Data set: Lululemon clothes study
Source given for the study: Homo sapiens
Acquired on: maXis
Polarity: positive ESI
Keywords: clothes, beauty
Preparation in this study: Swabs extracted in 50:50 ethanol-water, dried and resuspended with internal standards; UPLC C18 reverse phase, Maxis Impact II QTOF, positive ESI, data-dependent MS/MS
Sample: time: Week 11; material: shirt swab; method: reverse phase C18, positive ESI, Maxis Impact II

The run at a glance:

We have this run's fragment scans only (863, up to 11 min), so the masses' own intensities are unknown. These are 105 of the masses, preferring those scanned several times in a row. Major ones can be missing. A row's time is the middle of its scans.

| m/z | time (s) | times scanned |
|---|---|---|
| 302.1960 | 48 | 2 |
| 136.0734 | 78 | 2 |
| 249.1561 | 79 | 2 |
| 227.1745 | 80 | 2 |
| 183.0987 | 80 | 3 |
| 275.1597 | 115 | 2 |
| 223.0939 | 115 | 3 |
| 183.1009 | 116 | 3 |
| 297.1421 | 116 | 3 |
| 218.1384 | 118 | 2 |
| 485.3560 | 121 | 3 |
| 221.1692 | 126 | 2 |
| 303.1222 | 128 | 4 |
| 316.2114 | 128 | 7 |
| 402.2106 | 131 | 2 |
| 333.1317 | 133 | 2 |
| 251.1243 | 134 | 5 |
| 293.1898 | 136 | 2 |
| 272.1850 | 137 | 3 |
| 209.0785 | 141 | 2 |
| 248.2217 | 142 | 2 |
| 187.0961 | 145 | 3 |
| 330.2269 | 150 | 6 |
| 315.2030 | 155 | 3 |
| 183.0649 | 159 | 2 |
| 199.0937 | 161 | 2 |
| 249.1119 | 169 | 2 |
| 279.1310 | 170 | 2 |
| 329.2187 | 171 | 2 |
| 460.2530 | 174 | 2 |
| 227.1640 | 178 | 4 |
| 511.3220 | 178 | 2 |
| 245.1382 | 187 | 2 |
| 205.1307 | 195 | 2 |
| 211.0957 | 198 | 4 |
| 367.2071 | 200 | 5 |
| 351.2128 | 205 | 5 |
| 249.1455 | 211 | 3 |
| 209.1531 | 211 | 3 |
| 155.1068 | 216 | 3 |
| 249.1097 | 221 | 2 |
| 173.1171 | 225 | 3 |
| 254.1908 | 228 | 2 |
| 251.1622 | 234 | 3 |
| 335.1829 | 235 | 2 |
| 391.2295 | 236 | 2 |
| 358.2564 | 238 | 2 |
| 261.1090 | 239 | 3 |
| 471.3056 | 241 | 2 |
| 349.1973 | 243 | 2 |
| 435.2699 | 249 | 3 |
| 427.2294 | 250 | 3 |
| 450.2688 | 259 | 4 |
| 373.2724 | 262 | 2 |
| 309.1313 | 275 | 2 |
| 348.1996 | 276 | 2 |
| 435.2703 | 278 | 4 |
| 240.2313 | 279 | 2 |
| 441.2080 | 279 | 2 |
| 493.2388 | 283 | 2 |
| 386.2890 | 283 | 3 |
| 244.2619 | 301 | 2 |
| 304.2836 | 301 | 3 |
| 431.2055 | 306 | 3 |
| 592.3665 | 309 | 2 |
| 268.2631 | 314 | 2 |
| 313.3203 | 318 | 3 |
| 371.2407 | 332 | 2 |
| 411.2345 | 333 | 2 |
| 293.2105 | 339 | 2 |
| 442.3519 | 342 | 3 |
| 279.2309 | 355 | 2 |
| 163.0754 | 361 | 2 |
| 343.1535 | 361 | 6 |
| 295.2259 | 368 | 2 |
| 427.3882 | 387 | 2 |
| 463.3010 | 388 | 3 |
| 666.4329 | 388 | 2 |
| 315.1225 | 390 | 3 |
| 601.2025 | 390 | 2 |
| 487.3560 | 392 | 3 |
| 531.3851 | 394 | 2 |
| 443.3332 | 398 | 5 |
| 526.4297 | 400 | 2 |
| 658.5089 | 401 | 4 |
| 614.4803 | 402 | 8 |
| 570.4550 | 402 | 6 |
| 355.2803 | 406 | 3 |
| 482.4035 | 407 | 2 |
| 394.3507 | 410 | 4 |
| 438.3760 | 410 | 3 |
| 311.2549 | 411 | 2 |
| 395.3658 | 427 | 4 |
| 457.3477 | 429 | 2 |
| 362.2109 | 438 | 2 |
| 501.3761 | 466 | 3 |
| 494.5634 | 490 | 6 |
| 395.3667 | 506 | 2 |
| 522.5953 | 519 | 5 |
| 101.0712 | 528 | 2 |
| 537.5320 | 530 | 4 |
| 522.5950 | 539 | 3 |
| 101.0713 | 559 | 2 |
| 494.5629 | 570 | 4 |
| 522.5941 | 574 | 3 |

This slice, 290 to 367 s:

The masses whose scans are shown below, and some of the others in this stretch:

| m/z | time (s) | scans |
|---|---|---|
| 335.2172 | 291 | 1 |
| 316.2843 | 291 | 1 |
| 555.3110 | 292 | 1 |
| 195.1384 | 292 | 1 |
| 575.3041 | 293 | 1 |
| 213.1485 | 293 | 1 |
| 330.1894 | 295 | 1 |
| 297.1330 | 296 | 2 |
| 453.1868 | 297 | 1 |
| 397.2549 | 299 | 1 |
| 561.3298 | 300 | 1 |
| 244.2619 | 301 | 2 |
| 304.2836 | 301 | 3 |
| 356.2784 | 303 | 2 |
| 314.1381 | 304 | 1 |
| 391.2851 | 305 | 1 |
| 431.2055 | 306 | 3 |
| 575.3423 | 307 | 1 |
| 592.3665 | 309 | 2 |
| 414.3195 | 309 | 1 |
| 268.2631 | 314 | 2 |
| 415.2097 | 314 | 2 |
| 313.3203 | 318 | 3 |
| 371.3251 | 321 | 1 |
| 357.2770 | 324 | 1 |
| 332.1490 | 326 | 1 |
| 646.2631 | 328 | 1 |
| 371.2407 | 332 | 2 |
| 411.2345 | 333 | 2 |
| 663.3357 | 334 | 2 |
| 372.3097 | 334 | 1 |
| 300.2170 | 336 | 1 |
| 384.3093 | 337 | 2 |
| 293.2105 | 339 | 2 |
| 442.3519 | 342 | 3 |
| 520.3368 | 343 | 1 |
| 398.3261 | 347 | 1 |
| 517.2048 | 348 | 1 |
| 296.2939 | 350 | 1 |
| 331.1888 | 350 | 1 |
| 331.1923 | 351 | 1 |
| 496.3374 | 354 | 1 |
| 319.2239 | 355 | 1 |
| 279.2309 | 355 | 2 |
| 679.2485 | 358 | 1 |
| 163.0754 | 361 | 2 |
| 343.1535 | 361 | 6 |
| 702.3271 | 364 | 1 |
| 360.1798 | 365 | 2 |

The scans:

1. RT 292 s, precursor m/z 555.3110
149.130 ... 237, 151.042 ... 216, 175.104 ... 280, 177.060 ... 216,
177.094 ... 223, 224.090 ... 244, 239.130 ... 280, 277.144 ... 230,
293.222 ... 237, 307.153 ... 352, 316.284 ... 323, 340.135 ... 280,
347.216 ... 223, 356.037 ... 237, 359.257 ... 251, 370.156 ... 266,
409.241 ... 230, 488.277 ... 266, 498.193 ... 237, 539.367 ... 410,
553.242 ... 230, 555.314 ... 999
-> Best ion formula, uncertain: C27H48NaO10+. This ion alone may not settle the call.

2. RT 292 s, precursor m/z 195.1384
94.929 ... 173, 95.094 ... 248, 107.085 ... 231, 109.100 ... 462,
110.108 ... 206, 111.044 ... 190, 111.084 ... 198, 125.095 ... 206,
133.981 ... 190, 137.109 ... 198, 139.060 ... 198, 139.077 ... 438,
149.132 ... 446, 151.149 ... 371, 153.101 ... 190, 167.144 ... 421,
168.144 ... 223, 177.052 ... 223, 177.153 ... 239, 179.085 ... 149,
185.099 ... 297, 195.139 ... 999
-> The ion is C12H19O2+. Estimated probability 0.92.
Fragment ions: 195.139 C12H19O2+ precursor; 167.144 C11H19O+; 151.149 C11H19+; 149.132 C11H17+; 139.077 C8H11O2+; 125.095 C8H13O+; 111.044 C6H7O2+; 109.100 C8H13+; 107.085 C8H11+
Candidates for C12H18O2 [M+H]+, with the chance of each: 1-methyl-2-propan-2-yl-4-oxatricyclo[4.2.1.03,7]nonan-5-one, CC(C)C1C2OC(=O)C3CC1(C)CC32, p=0.16; 2-propylspiro[3.5]nonane-1,3-dione, CCCC1C(=O)C2(CCCCC2)C1=O, p=0.05; 4,4,7,7-tetramethyl-5,6-dihydro-3H-1-benzofuran-2-one, CC1(C)CCC(C)(C)C2=C1CC(=O)O2, p=0.03; none of these, p=0.76

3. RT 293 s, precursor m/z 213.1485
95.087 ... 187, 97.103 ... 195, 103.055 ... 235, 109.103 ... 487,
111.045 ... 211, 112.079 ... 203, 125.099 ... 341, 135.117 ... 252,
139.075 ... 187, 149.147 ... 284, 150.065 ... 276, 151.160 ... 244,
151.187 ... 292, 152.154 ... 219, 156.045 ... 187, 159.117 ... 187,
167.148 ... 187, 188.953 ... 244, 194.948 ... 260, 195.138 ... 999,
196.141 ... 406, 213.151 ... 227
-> Likely formula C12H20O3 ([M+H]+, ion C12H21O3+). Some main peaks are unassigned, so the spectrum may be mixed.

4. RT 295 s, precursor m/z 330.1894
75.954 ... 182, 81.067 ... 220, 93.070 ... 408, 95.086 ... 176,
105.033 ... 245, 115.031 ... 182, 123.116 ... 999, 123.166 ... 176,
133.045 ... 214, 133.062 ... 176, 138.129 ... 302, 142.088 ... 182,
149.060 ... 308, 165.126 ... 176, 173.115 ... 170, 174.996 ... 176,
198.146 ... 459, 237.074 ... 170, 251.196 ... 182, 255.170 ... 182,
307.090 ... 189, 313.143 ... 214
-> Precursor loses C5H8O4 to 198.146. Small ions: 142.088 C7H12NO2+, 138.129 C9H16N+. No confident formula. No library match.

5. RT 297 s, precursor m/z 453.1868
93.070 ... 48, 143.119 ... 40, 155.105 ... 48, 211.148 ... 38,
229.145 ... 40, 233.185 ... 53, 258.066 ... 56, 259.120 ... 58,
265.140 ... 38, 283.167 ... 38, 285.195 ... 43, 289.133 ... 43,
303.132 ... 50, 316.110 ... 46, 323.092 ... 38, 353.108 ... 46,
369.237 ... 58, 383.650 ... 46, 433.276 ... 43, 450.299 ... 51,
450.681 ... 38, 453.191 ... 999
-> The ion is C24H30NaO7+. This ion alone may not settle the call.

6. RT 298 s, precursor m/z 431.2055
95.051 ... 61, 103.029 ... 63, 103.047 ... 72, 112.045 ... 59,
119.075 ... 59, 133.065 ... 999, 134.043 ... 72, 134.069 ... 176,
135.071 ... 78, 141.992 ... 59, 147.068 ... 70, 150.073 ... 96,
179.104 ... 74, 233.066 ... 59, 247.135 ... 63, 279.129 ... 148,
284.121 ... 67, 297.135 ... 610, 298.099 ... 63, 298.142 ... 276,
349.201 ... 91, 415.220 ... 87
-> Best ion formula, uncertain: C24H31O7+. A better scan would help confirm this. Estimated probability 0.89.
Fragment ions: 349.201 C20H29O5+; 297.135 C15H21O6+; 247.135 C15H19O3+; 233.066 C9H13O7+; 133.065 C9H9O+

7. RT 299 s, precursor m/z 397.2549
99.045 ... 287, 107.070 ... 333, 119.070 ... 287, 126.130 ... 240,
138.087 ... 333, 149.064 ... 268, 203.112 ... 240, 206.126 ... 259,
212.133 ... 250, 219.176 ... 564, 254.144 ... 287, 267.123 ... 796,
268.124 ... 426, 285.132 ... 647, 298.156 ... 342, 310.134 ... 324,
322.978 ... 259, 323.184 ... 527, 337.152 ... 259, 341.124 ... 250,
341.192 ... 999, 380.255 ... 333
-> Best ion formula, uncertain: C22H37O6+. A better scan would help confirm this. Some main peaks are unassigned, so the spectrum may be mixed.

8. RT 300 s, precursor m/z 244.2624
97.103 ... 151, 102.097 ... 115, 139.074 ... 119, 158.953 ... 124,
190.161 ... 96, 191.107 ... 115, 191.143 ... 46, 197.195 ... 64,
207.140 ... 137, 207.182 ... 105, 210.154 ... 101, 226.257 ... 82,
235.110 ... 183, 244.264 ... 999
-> Best ion formula, uncertain: C15H34NO+. A better scan would help confirm this.

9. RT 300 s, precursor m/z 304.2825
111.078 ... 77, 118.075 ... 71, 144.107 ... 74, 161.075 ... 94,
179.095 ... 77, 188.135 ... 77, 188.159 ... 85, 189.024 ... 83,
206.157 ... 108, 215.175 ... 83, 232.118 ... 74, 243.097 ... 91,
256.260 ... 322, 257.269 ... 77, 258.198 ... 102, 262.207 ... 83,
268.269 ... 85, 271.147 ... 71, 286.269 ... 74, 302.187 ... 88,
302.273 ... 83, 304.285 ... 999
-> Best ion formula, uncertain: C17H38NO3+. A better scan would help confirm this.

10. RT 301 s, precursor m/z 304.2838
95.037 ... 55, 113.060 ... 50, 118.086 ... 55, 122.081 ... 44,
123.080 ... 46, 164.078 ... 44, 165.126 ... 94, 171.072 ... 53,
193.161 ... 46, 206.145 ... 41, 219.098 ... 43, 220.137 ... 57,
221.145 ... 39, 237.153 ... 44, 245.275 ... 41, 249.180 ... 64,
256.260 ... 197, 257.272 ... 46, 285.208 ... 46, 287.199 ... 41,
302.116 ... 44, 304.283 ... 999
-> Best ion formula, uncertain: C17H38NO3+. A better scan would help confirm this.

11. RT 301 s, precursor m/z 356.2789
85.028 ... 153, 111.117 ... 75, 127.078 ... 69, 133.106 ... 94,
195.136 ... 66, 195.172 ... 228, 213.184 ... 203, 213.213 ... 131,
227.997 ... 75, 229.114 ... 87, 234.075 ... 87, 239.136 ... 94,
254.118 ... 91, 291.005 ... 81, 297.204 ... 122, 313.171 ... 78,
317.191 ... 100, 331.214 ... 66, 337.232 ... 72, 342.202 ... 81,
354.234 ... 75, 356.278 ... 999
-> Best ion formula, uncertain: C20H38NO4+.

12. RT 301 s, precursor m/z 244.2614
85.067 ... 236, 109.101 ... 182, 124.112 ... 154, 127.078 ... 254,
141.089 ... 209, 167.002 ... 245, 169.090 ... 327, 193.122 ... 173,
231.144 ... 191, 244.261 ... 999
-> Best ion formula, uncertain: C15H34NO+. A better scan would help confirm this.

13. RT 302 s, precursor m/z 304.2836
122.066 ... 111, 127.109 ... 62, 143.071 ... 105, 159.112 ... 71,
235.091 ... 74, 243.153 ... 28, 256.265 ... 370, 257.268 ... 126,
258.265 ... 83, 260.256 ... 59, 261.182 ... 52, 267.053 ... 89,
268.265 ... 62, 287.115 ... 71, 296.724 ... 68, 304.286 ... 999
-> Best ion formula, uncertain: C17H38NO3+. A better scan would help confirm this.

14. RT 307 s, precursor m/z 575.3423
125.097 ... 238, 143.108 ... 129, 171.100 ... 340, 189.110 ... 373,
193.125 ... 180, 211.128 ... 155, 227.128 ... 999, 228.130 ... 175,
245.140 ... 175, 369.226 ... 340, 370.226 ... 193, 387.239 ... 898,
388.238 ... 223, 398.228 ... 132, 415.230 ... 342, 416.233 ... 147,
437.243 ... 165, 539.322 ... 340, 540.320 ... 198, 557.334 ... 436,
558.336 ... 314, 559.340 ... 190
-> Likely formula C29H50O11 ([M+H]+, ion C29H51O11+). Estimated probability 0.92. Class: Glycerolipids.
Fragment ions: 557.334 C29H49O10+; 539.322 C29H47O9+; 437.243 C20H37O10+; 415.230 C21H35O8+; 387.239 C20H35O7+; 369.226 C20H33O6+; 245.140 C12H21O5+; 227.128 C12H19O4+; 189.110 C9H17O4+; 171.100 C9H15O3+; 143.108 C8H15O2+; 125.097 C8H13O+

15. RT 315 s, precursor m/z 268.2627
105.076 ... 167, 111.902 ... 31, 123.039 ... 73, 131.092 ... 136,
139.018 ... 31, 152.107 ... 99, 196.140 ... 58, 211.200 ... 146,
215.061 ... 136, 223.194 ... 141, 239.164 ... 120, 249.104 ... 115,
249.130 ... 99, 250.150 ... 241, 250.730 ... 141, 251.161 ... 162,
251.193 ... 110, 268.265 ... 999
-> Best ion formula, uncertain: C17H34NO+. A better scan would help confirm this.

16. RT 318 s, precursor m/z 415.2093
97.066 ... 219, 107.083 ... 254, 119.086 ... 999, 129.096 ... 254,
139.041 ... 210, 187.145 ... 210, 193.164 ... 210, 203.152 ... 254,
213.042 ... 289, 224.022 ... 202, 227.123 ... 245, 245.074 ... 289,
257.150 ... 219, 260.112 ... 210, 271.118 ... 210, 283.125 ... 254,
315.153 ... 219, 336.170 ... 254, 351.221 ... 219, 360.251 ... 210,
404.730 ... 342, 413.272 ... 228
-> Best ion formula, uncertain: C24H31O6+. A better scan would help confirm this. Some main peaks are unassigned, so the spectrum may be mixed.

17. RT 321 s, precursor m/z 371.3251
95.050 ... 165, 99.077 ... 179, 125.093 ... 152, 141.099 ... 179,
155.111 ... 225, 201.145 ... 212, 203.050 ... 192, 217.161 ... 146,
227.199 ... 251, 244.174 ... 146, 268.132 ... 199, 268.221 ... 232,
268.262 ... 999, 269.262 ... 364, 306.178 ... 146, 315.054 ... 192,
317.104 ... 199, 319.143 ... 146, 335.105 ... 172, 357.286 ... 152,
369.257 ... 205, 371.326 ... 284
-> The ion is C21H43N2O3+. A better scan would help confirm this. Some main peaks are unassigned, so the spectrum may be mixed.

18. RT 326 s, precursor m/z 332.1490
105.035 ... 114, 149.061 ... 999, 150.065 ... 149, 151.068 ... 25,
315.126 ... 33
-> [M+NH4]+ of C18H18O5: Diethylene glycol dibenzoate, O=C(OCCOCCOC(=O)c1ccccc1)c1ccccc1. Estimated probability 0.97. Class: Benzene and substituted derivatives.
Fragment ions: 149.061 C9H9O2+; 105.035 C7H5O+ benzoyl
Candidates for C18H18O5 [M+NH4]+, with the chance of each: Diethylene glycol dibenzoate, O=C(OCCOCCOC(=O)c1ccccc1)c1ccccc1, p=0.97; none of these, p=0.03

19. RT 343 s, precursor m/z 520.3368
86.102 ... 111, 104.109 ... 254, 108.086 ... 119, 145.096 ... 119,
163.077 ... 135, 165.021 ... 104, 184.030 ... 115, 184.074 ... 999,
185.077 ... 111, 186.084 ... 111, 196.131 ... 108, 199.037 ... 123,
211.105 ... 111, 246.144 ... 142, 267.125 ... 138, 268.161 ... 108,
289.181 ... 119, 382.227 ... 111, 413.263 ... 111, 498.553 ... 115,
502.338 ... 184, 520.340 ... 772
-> Lipid: LPC 18:2 (C26H50NO7P, [M+H]+). The chain is known only by its carbons and double bonds.
Fragment ions: 520.340 C26H51NO7P+ precursor; 413.263 C19H42O7P+; 196.131 C11H18NO2+; 104.109 C5H14NO+

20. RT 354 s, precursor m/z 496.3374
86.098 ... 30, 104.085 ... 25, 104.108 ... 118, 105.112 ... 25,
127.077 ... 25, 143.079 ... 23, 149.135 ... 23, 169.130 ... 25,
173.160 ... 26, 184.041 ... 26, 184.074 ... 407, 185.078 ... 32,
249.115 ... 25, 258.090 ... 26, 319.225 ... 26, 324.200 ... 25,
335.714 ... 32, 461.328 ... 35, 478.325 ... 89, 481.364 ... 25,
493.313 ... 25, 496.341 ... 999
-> Fragments are those of a lysophosphatidylcholine. Mass fits LPC 16:0, C24H50NO7P, as [M+H]+.
Fragment ions: 496.341 C24H51NO7P+ precursor; 478.325 C24H49NO6P+; 104.108 C5H14NO+; 86.098 C5H12N+

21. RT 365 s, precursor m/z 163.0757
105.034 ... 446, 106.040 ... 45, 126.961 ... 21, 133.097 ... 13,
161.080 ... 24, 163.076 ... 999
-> The ion is C10H11O2+. Possibly formed in the source. Estimated probability 0.99.
Fragment ions: 163.076 C10H11O2+ precursor; 105.034 C7H5O+

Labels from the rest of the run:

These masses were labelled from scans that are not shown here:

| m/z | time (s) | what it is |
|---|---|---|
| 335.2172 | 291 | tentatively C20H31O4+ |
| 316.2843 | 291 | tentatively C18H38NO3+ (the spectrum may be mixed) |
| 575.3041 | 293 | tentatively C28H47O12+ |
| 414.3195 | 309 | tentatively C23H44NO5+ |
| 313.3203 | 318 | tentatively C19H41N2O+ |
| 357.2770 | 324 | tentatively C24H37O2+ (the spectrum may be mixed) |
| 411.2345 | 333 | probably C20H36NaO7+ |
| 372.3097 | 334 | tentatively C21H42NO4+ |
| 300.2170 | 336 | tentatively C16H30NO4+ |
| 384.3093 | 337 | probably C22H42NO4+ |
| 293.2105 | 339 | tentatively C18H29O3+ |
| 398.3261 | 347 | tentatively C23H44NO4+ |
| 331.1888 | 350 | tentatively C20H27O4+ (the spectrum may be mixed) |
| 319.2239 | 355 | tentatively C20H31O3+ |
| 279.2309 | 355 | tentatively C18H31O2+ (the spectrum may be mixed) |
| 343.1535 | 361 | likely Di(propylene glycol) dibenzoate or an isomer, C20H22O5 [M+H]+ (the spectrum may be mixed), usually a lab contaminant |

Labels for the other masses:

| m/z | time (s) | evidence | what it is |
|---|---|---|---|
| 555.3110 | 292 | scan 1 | tentatively C27H48NaO10+ |
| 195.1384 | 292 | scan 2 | C12H19O2+ |
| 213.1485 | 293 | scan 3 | probably C12H20O3 [M+H]+ (the spectrum may be mixed) |
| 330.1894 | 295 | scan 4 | unknown |
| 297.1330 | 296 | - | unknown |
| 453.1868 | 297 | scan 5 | probably C24H30NaO7+ |
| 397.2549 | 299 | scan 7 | tentatively C22H37O6+ (the spectrum may be mixed) |
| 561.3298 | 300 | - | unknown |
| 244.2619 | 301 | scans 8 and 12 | tentatively C15H34NO+ |
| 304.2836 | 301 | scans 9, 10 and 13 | tentatively C17H38NO3+ |
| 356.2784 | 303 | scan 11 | tentatively C20H38NO4+ |
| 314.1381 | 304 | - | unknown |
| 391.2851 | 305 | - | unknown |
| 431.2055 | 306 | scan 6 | tentatively C24H31O7+ |
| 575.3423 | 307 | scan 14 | probably C29H50O11 [M+H]+ |
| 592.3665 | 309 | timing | probably [M+NH4]+ of the molecule that gives 575.3423 (C29H50O11) |
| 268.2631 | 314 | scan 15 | tentatively C17H34NO+ |
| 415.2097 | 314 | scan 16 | tentatively C24H31O6+ (the spectrum may be mixed) |
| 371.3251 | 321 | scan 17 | probably C21H43N2O3+ (the spectrum may be mixed) |
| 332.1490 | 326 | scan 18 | Diethylene glycol dibenzoate, C18H18O5 [M+NH4]+, usually a lab contaminant |
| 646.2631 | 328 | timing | probably [2M+NH4]+ of the molecule that gives 332.1490 (Diethylene glycol dibenzoate), usually a lab contaminant |
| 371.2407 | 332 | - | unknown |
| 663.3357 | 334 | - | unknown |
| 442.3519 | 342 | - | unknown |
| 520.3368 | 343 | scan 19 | LPC 18:2, C26H50NO7P [M+H]+ |
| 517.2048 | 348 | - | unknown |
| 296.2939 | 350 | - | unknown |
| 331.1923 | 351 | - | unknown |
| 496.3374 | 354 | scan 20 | LPC 16:0, C24H50NO7P [M+H]+ |
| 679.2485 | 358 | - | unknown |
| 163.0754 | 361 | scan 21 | C10H11O2+ |
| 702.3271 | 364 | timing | probably [2M+NH4]+ of the molecule that gives 343.1535 (likely Di(propylene glycol) dibenzoate or an isomer), usually a lab contaminant |
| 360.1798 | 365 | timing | probably [M+NH4]+ of the molecule that gives 343.1535 (likely Di(propylene glycol) dibenzoate or an isomer), usually a lab contaminant |

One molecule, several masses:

- At 307 s, 2 masses probably come from one molecule, C29H50O11: 575.3423 [M+H]+ and 592.3665 [M+NH4]+.
- At 326 s, 2 masses probably come from one molecule, Diethylene glycol dibenzoate (C18H18O5), usually a lab contaminant: 332.1490 [M+NH4]+ and 646.2631 [2M+NH4]+.
- At 361 s, 3 masses probably come from one molecule, likely Di(propylene glycol) dibenzoate or an isomer (C20H22O5), usually a lab contaminant: 343.1535 [M+H]+, 360.1798 [M+NH4]+ and 702.3271 [2M+NH4]+.